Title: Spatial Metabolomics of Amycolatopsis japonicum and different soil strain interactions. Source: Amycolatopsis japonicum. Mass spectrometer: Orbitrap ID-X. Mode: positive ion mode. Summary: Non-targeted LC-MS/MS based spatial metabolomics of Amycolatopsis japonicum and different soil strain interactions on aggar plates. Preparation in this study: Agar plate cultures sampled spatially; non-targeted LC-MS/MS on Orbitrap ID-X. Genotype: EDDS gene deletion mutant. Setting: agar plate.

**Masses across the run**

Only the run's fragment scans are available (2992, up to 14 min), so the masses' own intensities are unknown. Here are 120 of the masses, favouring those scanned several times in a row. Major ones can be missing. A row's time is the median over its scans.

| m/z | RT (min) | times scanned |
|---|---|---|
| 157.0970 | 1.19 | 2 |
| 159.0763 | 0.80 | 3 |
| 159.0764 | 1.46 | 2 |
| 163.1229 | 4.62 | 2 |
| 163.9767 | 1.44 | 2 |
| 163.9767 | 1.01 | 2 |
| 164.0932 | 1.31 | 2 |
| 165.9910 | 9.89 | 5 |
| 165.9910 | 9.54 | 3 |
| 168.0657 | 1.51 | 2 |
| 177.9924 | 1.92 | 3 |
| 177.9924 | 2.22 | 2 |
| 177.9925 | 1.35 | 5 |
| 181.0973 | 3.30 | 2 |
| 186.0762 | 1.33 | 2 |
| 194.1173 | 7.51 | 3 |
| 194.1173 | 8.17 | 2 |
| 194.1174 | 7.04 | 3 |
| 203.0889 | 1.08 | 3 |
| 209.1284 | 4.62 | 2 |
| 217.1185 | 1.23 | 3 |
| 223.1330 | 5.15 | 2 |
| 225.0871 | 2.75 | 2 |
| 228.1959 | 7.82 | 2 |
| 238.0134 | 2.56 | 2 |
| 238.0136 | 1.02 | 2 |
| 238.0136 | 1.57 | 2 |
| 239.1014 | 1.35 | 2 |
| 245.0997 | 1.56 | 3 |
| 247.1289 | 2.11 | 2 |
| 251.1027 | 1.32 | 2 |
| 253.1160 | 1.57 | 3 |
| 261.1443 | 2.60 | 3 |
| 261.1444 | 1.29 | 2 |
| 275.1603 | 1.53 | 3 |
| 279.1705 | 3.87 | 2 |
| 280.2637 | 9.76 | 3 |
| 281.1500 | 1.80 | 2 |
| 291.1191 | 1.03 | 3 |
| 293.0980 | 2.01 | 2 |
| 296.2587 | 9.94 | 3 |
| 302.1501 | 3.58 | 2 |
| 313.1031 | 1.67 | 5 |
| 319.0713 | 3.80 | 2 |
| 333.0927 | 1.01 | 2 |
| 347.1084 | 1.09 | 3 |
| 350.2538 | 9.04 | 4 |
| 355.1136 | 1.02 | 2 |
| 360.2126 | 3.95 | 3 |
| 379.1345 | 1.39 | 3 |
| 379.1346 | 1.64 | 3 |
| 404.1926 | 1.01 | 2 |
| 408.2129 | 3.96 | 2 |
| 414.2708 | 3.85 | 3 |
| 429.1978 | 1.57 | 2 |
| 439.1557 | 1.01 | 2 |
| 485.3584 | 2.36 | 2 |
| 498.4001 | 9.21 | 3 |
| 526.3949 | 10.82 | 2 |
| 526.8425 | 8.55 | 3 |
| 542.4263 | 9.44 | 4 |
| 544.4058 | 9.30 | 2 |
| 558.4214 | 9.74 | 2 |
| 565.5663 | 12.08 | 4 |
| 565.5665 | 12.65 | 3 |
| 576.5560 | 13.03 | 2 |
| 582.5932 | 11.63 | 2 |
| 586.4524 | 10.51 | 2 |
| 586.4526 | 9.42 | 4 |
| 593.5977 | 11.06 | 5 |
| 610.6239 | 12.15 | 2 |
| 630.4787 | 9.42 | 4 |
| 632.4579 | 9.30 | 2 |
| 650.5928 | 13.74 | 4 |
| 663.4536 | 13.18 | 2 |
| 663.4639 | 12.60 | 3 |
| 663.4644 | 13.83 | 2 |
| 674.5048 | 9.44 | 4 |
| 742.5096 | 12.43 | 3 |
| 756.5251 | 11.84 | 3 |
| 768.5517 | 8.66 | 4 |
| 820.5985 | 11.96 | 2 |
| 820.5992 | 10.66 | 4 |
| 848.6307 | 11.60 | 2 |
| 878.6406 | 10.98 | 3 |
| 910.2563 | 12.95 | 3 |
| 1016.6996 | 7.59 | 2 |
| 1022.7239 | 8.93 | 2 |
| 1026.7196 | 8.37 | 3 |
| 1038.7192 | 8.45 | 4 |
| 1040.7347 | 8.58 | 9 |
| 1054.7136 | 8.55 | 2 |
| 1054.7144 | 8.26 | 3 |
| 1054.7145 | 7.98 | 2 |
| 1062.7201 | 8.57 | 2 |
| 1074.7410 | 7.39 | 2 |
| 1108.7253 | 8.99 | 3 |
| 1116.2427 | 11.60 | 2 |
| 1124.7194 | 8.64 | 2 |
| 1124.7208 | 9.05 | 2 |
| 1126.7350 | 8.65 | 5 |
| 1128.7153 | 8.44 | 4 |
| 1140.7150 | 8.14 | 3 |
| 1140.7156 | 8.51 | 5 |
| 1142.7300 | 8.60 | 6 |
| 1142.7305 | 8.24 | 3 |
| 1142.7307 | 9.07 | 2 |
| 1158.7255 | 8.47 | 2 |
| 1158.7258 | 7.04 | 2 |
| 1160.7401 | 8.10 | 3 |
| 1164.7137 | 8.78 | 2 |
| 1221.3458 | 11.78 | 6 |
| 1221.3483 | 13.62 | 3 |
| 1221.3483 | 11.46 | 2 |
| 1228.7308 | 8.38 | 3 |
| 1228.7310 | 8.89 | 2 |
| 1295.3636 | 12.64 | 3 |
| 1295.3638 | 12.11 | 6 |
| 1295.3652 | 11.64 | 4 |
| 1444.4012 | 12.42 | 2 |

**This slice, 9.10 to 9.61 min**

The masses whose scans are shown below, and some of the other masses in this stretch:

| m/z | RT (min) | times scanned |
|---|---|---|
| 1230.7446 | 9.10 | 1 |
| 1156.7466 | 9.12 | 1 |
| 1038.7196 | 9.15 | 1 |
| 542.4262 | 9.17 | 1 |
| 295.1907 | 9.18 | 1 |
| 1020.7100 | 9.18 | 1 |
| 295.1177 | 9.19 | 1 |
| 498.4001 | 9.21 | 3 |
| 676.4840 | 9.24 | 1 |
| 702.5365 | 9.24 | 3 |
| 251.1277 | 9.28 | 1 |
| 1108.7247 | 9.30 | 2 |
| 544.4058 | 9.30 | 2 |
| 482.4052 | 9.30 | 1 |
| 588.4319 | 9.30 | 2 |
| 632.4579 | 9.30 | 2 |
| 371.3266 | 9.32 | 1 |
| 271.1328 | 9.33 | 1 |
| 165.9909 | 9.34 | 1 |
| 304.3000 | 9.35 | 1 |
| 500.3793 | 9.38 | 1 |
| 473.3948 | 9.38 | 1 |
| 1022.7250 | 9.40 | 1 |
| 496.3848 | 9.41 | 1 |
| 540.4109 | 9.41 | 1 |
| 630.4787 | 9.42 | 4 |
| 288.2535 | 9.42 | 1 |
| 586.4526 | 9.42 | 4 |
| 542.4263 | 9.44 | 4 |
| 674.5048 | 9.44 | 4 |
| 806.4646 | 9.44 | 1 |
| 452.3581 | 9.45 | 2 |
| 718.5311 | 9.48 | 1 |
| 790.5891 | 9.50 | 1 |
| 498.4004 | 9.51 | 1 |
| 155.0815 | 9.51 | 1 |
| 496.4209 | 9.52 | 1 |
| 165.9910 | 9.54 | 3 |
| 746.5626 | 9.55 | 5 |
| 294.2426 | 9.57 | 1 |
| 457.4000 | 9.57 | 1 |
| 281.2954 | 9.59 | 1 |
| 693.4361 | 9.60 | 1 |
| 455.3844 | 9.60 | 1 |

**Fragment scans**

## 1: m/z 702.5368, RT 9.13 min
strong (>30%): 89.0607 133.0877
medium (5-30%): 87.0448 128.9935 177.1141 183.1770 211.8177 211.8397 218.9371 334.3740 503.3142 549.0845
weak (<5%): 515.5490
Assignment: Ion formula probably C35H76NO12+.

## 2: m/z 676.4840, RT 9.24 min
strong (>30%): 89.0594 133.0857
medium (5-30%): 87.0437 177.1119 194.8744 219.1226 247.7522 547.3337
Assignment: [M+NH4]+ of C32H66O13; best candidate, uncertain: CCCCCCCCOCCOCCOCCOCCOCCOCCOCCOCCOCCOCCOCCOCCO. Confidence 0.69. Likely class: Organooxygen compounds.
Fragment ions:
- 219.1226 C10H19O5+
- 177.1119 C8H17O4+
- 133.0857 C6H13O3+
- 89.0594 C4H9O2+
- 87.0437 C4H7O2+
Chance of each structure for C32H66O13 [M+NH4]+:
- CCCCCCCCOCCOCCOCCOCCOCCOCCOCCOCCOCCOCCOCCOCCO: 0.69
- something else: 0.31

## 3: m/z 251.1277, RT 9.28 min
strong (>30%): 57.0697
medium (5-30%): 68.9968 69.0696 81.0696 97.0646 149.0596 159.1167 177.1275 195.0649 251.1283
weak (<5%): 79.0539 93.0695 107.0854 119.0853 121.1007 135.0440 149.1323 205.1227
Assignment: Likely formula C14H18O4 ([M+H]+, ion C14H19O4+). Confidence 0.99.
Fragment ions:
- 251.1283 C14H19O4+ precursor
- 205.1227 C13H17O2+ loss of CH2O2
- 195.0649 C10H11O4+ loss of C4H8
- 177.1275 C12H17O+ loss of C2H2O3
- 159.1167 C12H15+ loss of C2H4O4
- 149.0596 C9H9O2+
- 135.0440 C8H7O2+
- 97.0646 C6H9O+
- 81.0696 C6H9+
- 79.0539 C6H7+
- 69.0696 C5H9+
- 68.9968 C3HO2+
- 57.0697 C4H9+
Chance of each structure for C14H18O4 [M+H]+:
- 3,6-ditert-butylfuro[3,2-b]furan-2,5-dione, CC(C)(C)C1=C2OC(=O)C(C(C)(C)C)=C2OC1=O: 0.10
- 1,4-ditert-butylfuro[3,4-c]furan-3,6-dione, CC(C)(C)C1=C2C(=O)OC(C(C)(C)C)=C2C(=O)O1: 0.07
- C=CC1(C)COC(=O)C12OC(C(C)CC)=CC2=O: 0.06
- something else: 0.77

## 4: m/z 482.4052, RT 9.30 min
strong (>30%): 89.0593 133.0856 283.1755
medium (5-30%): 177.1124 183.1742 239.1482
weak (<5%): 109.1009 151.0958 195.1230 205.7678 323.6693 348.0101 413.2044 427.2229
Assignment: Likely formula C25H52O7 ([M+NH4]+, ion C25H56NO7+). Confidence 0.87. Likely class: Organooxygen compounds.
Fragment ions:
- 283.1755 C12H27O7+
- 239.1482 C10H23O6+
- 195.1230 C8H19O5+
- 183.1742 C12H23O+
Chance of each structure for C25H52O7 [M+NH4]+:
- CCCCCCCCCCCCCOCCOCCOCCOCCOCCOCCO: 0.27
- CCCCCCCCCCCC(C)OCCOCCOCCOCCOCCOCCO (in silico): 0.08
- something else: 0.65

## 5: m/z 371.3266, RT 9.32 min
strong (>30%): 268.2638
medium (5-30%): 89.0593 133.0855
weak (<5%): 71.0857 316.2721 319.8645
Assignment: Composition C21H43N2O3+; not identified further. Confidence 0.99.
Fragment ions:
- 268.2638 C17H34NO+
- 71.0857 C5H11+

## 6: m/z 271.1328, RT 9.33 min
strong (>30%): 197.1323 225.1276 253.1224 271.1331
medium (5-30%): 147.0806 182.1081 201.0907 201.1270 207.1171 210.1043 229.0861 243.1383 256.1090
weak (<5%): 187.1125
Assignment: Composition C17H19O3+; not identified further. Confidence 0.99.
Fragment ions:
- 271.1331 C17H19O3+ precursor
- 256.1090 C16H16O3+•
- 253.1224 C17H17O2+ loss of H2O
- 243.1383 C16H19O2+ loss of CO
- 229.0861 C14H13O3+ loss of C3H6
- 225.1276 C16H17O+ loss of CH2O2
- 210.1043 C15H14O+•
- 207.1171 C16H15+ loss of CH2O2 + H2O
- 201.1270 C14H17O+ loss of C3H2O2
- 201.0907 C13H13O2+ loss of C4H6O
- 197.1323 C15H17+ loss of C2H2O3
- 182.1081 C14H14+•
- 147.0806 C10H11O+

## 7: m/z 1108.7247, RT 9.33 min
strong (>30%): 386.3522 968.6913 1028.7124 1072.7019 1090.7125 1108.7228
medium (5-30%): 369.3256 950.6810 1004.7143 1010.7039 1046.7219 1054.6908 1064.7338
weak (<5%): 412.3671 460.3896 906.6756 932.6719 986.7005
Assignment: Losses from the precursor: H2O to 1090.7125, 2 H2O to 1072.7019, CO2 to 1064.7338. No confident formula. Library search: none.

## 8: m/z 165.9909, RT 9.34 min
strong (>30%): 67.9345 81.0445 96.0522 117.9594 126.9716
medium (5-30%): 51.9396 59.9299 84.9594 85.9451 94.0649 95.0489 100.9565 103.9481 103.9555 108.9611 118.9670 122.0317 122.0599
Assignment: Likely inorganic or metal-containing ion. Confidence 0.80.

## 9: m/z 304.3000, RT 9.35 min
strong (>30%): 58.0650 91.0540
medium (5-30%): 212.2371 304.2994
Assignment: Benzododecinium, CCCCCCCCCCCC[N+](C)(C)Cc1ccccc1 or a close isomer (C21H38N, [M]+). Confidence 0.97. Likely class: Benzene and substituted derivatives.
Fragment ions:
- 304.2994 C21H38N+ precursor
- 212.2371 C14H30N+ loss of C7H8
- 91.0540 C7H7+
- 58.0650 C3H8N+

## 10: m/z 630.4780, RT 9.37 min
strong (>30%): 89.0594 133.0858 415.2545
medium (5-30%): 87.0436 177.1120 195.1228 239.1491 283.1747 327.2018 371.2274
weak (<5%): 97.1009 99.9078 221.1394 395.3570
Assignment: Likely formula C31H64O11 ([M+NH4]+, ion C31H68NO11+). Confidence 0.82.
Fragment ions:
- 415.2545 C18H39O10+
- 371.2274 C16H35O9+
- 327.2018 C14H31O8+
- 283.1747 C12H27O7+
- 239.1491 C10H23O6+
- 195.1228 C8H19O5+
- 177.1120 C8H17O4+
- 133.0858 C6H13O3+
- 97.1009 C7H13+
- 89.0594 C4H9O2+
- 87.0436 C4H7O2+
Chance of each structure for C31H64O11 [M+NH4]+:
- CCCCCCCCCCCOCCOCCOCCOCCOCCOCCOCCOCCOCCOCCO: 0.35
- CCCCCC(CCCCC)OCCOCCOCCOCCOCCOCCOCCOCCOCCOCCO: 0.07
- something else: 0.58

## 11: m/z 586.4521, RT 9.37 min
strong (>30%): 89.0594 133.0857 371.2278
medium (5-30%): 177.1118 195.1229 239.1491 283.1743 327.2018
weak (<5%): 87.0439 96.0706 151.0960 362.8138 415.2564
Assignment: Likely formula C29H60O10 ([M+NH4]+, ion C29H64NO10+). Confidence 0.84.
Fragment ions:
- 371.2278 C16H35O9+
- 327.2018 C14H31O8+
- 283.1743 C12H27O7+
- 239.1491 C10H23O6+
- 195.1229 C8H19O5+
- 177.1118 C8H17O4+
- 133.0857 C6H13O3+
- 89.0594 C4H9O2+

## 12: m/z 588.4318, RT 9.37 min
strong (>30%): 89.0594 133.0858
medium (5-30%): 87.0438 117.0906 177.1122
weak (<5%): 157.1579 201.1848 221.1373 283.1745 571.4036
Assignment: Likely formula C28H58O11 ([M+NH4]+, ion C28H62NO11+). Confidence 0.96. Likely class: Organooxygen compounds.
Fragment ions:
- 201.1848 C12H25O2+
- 177.1122 C8H17O4+
- 133.0858 C6H13O3+
- 117.0906 C6H13O2+
- 89.0594 C4H9O2+
- 87.0438 C4H7O2+
Chance of each structure for C28H58O11 [M+NH4]+:
- CCCCCCCCOCCOCCOCCOCCOCCOCCOCCOCCOCCOCCO: 0.35
- CCCCC(CC)COCCOCCOCCOCCOCCOCCOCCOCCOCCOCCO: 0.07
- something else: 0.58

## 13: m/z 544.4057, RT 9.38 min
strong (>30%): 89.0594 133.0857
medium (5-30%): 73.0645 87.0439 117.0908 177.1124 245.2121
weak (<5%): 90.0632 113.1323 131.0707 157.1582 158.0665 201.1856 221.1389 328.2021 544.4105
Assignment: [M+NH4]+ of C26H54O10; best candidate, uncertain: CCCCCCCCOCCOCCOCCOCCOCCOCCOCCOCCOCCO. Confidence 0.66. Likely class: Organooxygen compounds.
Fragment ions:
- 544.4105 C26H58NO10+ precursor
- 177.1124 C8H17O4+
- 157.1582 C10H21O+
- 133.0857 C6H13O3+
- 117.0908 C6H13O2+
- 89.0594 C4H9O2+
- 87.0439 C4H7O2+
- 73.0645 C4H9O+
Chance of each structure for C26H54O10 [M+NH4]+:
- CCCCCCCCOCCOCCOCCOCCOCCOCCOCCOCCOCCO: 0.66
- CCCCC(CC)COCCOCCOCCOCCOCCOCCOCCOCCOCCO: 0.04
- something else: 0.30

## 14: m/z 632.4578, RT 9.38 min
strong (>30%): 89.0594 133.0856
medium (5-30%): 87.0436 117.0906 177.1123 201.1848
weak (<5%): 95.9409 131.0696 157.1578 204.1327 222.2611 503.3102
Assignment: [M+NH4]+ of C30H62O12; best candidate, uncertain: CCCCCCCCOCCOCCOCCOCCOCCOCCOCCOCCOCCOCCOCCO. Confidence 0.61. Likely class: Organooxygen compounds.
Fragment ions:
- 201.1848 C12H25O2+
- 177.1123 C8H17O4+
- 157.1578 C10H21O+
- 133.0856 C6H13O3+
- 117.0906 C6H13O2+
- 89.0594 C4H9O2+
- 87.0436 C4H7O2+
Chance of each structure for C30H62O12 [M+NH4]+:
- CCCCCCCCOCCOCCOCCOCCOCCOCCOCCOCCOCCOCCOCCO: 0.61
- something else: 0.39

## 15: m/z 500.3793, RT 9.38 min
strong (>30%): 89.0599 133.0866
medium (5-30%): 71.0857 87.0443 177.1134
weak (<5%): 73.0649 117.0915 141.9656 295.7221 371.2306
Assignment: [M+NH4]+ of C24H50O9; best candidate, uncertain: CCCCCCCCOCCOCCOCCOCCOCCOCCOCCOCCO. Confidence 0.64. Likely class: Organooxygen compounds.
Fragment ions:
- 177.1134 C11H15NO+•
- 133.0866 C6H13O3+
- 117.0915 C6H13O2+
- 89.0599 C4H9O2+
- 87.0443 C4H7O2+
- 73.0649 C4H9O+
- 71.0857 C5H11+
Chance of each structure for C24H50O9 [M+NH4]+:
- CCCCCCCCOCCOCCOCCOCCOCCOCCOCCOCCO: 0.64
- something else: 0.36

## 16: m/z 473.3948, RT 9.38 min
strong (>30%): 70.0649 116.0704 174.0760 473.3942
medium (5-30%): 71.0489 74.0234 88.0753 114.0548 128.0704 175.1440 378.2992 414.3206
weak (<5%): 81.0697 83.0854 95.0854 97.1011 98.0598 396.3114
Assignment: Ion formula probably C26H53N2O5+. Confidence 0.80. Likely class: Carboxylic acids and derivatives.
Fragment ions:
- 473.3942 C26H53N2O5+ precursor
- 414.3206 C23H44NO5+ loss of C3H9N
- 378.2992 C23H40NO3+
- 175.1440 C8H19N2O2+
- 174.0760 C7H12NO4+
- 128.0704 C6H10NO2+
- 116.0704 C5H10NO2+
- 114.0548 C5H8NO2+
- 98.0598 C5H8NO+
- 95.0854 C7H11+
- 88.0753 C4H10NO+
- 83.0854 C6H11+
- 81.0697 C6H9+
- 74.0234 C2H4NO2+
- 71.0489 C4H7O+
- 70.0649 C4H8N+

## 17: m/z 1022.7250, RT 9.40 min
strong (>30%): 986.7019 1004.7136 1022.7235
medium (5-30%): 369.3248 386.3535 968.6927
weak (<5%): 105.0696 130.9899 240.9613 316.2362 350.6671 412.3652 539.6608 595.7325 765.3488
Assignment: Losses from the precursor: H2O to 1004.7136, 2 H2O to 986.7019, 3 H2O to 968.6927. No confident formula. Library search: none.

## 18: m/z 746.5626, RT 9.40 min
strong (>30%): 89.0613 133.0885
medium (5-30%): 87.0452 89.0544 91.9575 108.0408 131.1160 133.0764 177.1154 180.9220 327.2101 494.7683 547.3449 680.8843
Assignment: Ion formula probably C37H80NO13+. Much of the strong signal is not assigned to this ion.

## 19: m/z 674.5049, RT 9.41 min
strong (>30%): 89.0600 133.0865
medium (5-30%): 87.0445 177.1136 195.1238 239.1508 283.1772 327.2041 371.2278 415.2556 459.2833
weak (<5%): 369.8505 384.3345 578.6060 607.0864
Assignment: Ion formula probably C33H72NO12+. Confidence 0.62.
Fragment ions:
- 371.2278 C16H35O9+
- 327.2041 C17H29NO5+•
- 283.1772 C15H25NO4+•
- 239.1508 C13H21NO3+•
- 177.1136 C11H15NO+•
- 133.0865 C6H13O3+
- 89.0600 C4H9O2+
- 87.0445 C4H7O2+

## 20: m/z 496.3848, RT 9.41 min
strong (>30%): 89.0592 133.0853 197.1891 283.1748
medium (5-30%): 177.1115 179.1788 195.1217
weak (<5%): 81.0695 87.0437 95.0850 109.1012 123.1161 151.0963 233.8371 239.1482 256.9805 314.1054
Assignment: Likely formula C25H50O8 ([M+NH4]+, ion C25H54NO8+). Confidence 0.93.
Fragment ions:
- 283.1748 C12H27O7+
- 239.1482 C10H23O6+
- 197.1891 C13H25O+
- 195.1217 C8H19O5+
- 179.1788 C13H23+
- 177.1115 C8H17O4+
- 133.0853 C6H13O3+
- 109.1012 C8H13+
- 95.0850 C7H11+
- 89.0592 C4H9O2+
- 87.0437 C4H7O2+
- 81.0695 C6H9+

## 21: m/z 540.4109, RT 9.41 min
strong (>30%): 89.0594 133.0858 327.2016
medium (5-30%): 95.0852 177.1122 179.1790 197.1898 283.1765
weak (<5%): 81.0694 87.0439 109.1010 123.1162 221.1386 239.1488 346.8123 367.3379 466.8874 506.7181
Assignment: Likely formula C27H54O9 ([M+NH4]+, ion C27H58NO9+). Confidence 0.95. Likely class: Carboxylic acids and derivatives.
Fragment ions:
- 327.2016 C14H31O8+
- 239.1488 C10H23O6+
- 197.1898 C13H25O+
- 179.1790 C13H23+
- 177.1122 C8H17O4+
- 133.0858 C6H13O3+
- 109.1010 C8H13+
- 95.0852 C7H11+
- 89.0594 C4H9O2+
Chance of each structure for C27H54O9 [M+NH4]+:
- CCCCCCCCCCCCCOCCOCCOCCOCCOCCOCCOCC(=O)O: 0.27
- CCCCCCCCCCCCCOC(=O)COCCOCCOCCOCCOCCOCCO (in silico): 0.03
- something else: 0.70

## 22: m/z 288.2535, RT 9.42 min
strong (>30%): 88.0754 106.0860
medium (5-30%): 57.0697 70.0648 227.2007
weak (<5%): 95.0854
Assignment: [M+H]+, C16H33NO3, CCCCCCCCCCCC(=O)N(CCO)CCO, Lauryl diethanolamide [level 2] Branching and double-bond position are not determined by this spectrum. (Fatty Acyls).
Fragment ions:
- 227.2007 C14H27O2+ loss of C2H7NO
- 106.0860 C4H12NO2+
- 95.0854 C7H11+
- 88.0754 C4H10NO+
- 70.0648 C4H8N+
- 57.0697 C4H9+

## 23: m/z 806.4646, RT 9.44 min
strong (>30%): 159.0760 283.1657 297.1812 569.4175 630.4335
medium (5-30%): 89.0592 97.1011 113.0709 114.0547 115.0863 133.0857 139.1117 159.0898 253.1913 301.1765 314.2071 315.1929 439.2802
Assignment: By mass alone: 159.0760 C6H11N2O3+, 139.1117 C9H15O+, 133.0857 C6H13O3+, 115.0863 C5H11N2O+, 114.0547 C5H8NO2+, 113.0709 C5H9N2O+, 97.1011 C7H13+, 89.0592 C4H9O2+. Often a marker: 133.0857 (polyethylene glycol unit), 89.0592 (polyethylene glycol unit); isomers are possible. No confident formula. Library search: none.

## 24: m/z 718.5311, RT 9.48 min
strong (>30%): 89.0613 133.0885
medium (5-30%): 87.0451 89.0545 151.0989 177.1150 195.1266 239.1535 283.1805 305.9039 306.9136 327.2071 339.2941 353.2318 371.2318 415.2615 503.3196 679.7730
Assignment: Ion formula probably C35H76NO13+. A better scan would help confirm this. Much of the strong signal is not assigned to this ion.

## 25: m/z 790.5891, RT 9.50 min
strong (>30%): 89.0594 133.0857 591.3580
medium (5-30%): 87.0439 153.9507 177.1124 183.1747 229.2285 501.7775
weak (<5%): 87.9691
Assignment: Likely formula C39H80O14 ([M+NH4]+, ion C39H84NO14+). Confidence 0.75. Likely class: Organooxygen compounds.
Fragment ions:
- 591.3580 C26H55O14+
- 183.1747 C12H23O+
- 177.1124 C8H17O4+
- 133.0857 C6H13O3+
- 89.0594 C4H9O2+
- 87.0439 C4H7O2+

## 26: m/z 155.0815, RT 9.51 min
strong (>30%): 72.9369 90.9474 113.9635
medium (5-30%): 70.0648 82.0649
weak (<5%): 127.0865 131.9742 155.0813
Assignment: Ion formula probably C7H11N2O2+. Much of the strong signal is not assigned to this ion.

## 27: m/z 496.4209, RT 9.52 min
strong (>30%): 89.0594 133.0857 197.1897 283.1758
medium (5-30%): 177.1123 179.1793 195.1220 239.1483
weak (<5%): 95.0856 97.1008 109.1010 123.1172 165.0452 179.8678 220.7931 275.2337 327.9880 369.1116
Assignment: Likely formula C26H54O7 ([M+NH4]+, ion C26H58NO7+). Confidence 0.89.
Fragment ions:
- 239.1483 C10H23O6+
- 197.1897 C13H25O+
- 195.1220 C8H19O5+
- 179.1793 C13H23+
- 109.1010 C8H13+
- 95.0856 C7H11+

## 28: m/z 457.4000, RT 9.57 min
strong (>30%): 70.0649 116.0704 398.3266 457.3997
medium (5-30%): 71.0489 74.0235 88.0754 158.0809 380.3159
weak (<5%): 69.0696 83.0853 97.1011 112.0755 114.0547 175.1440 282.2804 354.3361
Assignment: Losses from the precursor: C3H9N to 398.3266. Tentative formulas, best first: C26H53N2O4+ 0.66. If right, neutral C26H52N2O4, [M+H]+. If C26H53N2O4+: peaks explained: 398.3266 C23H44NO4+, 380.3159 C23H42NO3+, 158.0809 C7H12NO3+, 116.0704 C5H10NO2+, 112.0755 C6H10NO+, 88.0754 C4H10NO+, 74.0235 C2H4NO2+, 71.0489 C4H7O+, 70.0649 C4H8N+. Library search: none.

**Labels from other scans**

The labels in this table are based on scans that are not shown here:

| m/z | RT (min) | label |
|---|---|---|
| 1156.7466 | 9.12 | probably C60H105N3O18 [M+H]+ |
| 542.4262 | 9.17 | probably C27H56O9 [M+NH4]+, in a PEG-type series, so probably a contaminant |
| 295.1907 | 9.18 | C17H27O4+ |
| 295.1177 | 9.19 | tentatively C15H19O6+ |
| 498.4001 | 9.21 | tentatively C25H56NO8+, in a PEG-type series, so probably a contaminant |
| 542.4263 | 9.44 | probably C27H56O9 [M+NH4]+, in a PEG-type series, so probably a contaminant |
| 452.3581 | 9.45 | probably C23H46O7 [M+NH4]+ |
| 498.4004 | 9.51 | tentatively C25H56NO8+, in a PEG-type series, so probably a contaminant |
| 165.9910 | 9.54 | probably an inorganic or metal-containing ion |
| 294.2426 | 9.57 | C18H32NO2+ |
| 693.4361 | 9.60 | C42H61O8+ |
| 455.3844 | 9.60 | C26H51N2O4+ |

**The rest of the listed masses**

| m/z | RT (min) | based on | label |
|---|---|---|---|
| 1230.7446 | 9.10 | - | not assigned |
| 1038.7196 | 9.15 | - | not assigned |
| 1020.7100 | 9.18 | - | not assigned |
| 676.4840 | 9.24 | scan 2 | tentatively CCCCCCCCOCCOCCOCCOCCOCCOCCOCCOCCOCCOCCOCCOCCO, C32H66O13 [M+NH4]+, usually a lab contaminant |
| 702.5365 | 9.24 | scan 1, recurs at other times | tentatively C35H76NO12+ (perhaps background, or a peak's tail) |
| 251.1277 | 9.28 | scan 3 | probably C14H18O4 [M+H]+ |
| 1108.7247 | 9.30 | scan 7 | not assigned |
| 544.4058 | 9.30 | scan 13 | tentatively CCCCCCCCOCCOCCOCCOCCOCCOCCOCCOCCOCCO, C26H54O10 [M+NH4]+, usually a lab contaminant |
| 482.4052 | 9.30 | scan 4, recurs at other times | probably C25H52O7 [M+NH4]+ (perhaps background, or a peak's tail) |
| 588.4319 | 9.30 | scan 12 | probably C28H58O11 [M+NH4]+, in a PEG-type series, so probably a contaminant |
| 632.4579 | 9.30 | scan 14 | tentatively CCCCCCCCOCCOCCOCCOCCOCCOCCOCCOCCOCCOCCOCCO, C30H62O12 [M+NH4]+, usually a lab contaminant |
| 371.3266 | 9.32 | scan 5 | C21H43N2O3+ |
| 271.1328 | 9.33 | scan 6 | C17H19O3+ |
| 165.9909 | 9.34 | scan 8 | probably an inorganic or metal-containing ion |
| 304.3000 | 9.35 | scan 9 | Benzododecinium or an isomer, C21H38N [M]+, usually a lab contaminant |
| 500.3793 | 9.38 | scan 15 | tentatively CCCCCCCCOCCOCCOCCOCCOCCOCCOCCOCCO, C24H50O9 [M+NH4]+, usually a lab contaminant |
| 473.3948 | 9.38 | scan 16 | tentatively C26H53N2O5+ |
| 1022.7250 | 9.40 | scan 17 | not assigned |
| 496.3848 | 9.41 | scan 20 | probably C25H50O8 [M+NH4]+ |
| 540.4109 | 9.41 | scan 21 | probably C27H54O9 [M+NH4]+ |
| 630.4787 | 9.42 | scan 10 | probably C31H64O11 [M+NH4]+, in a PEG-type series, so probably a contaminant |
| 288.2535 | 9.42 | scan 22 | putatively Lauryl diethanolamide or an isomer, C16H33NO3 [M+H]+, usually a lab contaminant |
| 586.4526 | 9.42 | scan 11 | probably C29H60O10 [M+NH4]+, in a PEG-type series, so probably a contaminant |
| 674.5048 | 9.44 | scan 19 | tentatively C33H72NO12+, in a PEG-type series, so probably a contaminant |
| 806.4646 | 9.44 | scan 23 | not assigned |
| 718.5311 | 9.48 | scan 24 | tentatively C35H76NO13+ (the spectrum may be mixed), in a PEG-type series, so probably a contaminant |
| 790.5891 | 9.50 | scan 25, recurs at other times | probably C39H80O14 [M+NH4]+ (perhaps background, or a peak's tail) |
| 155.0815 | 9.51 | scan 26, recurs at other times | tentatively C7H11N2O2+ (the spectrum may be mixed) (perhaps background, or a peak's tail) |
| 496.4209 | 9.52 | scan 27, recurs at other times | probably C26H54O7 [M+NH4]+ (perhaps background, or a peak's tail) |
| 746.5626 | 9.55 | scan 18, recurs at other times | tentatively C37H80NO13+ (the spectrum may be mixed) (perhaps background, or a peak's tail) |
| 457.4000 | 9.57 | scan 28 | not assigned |
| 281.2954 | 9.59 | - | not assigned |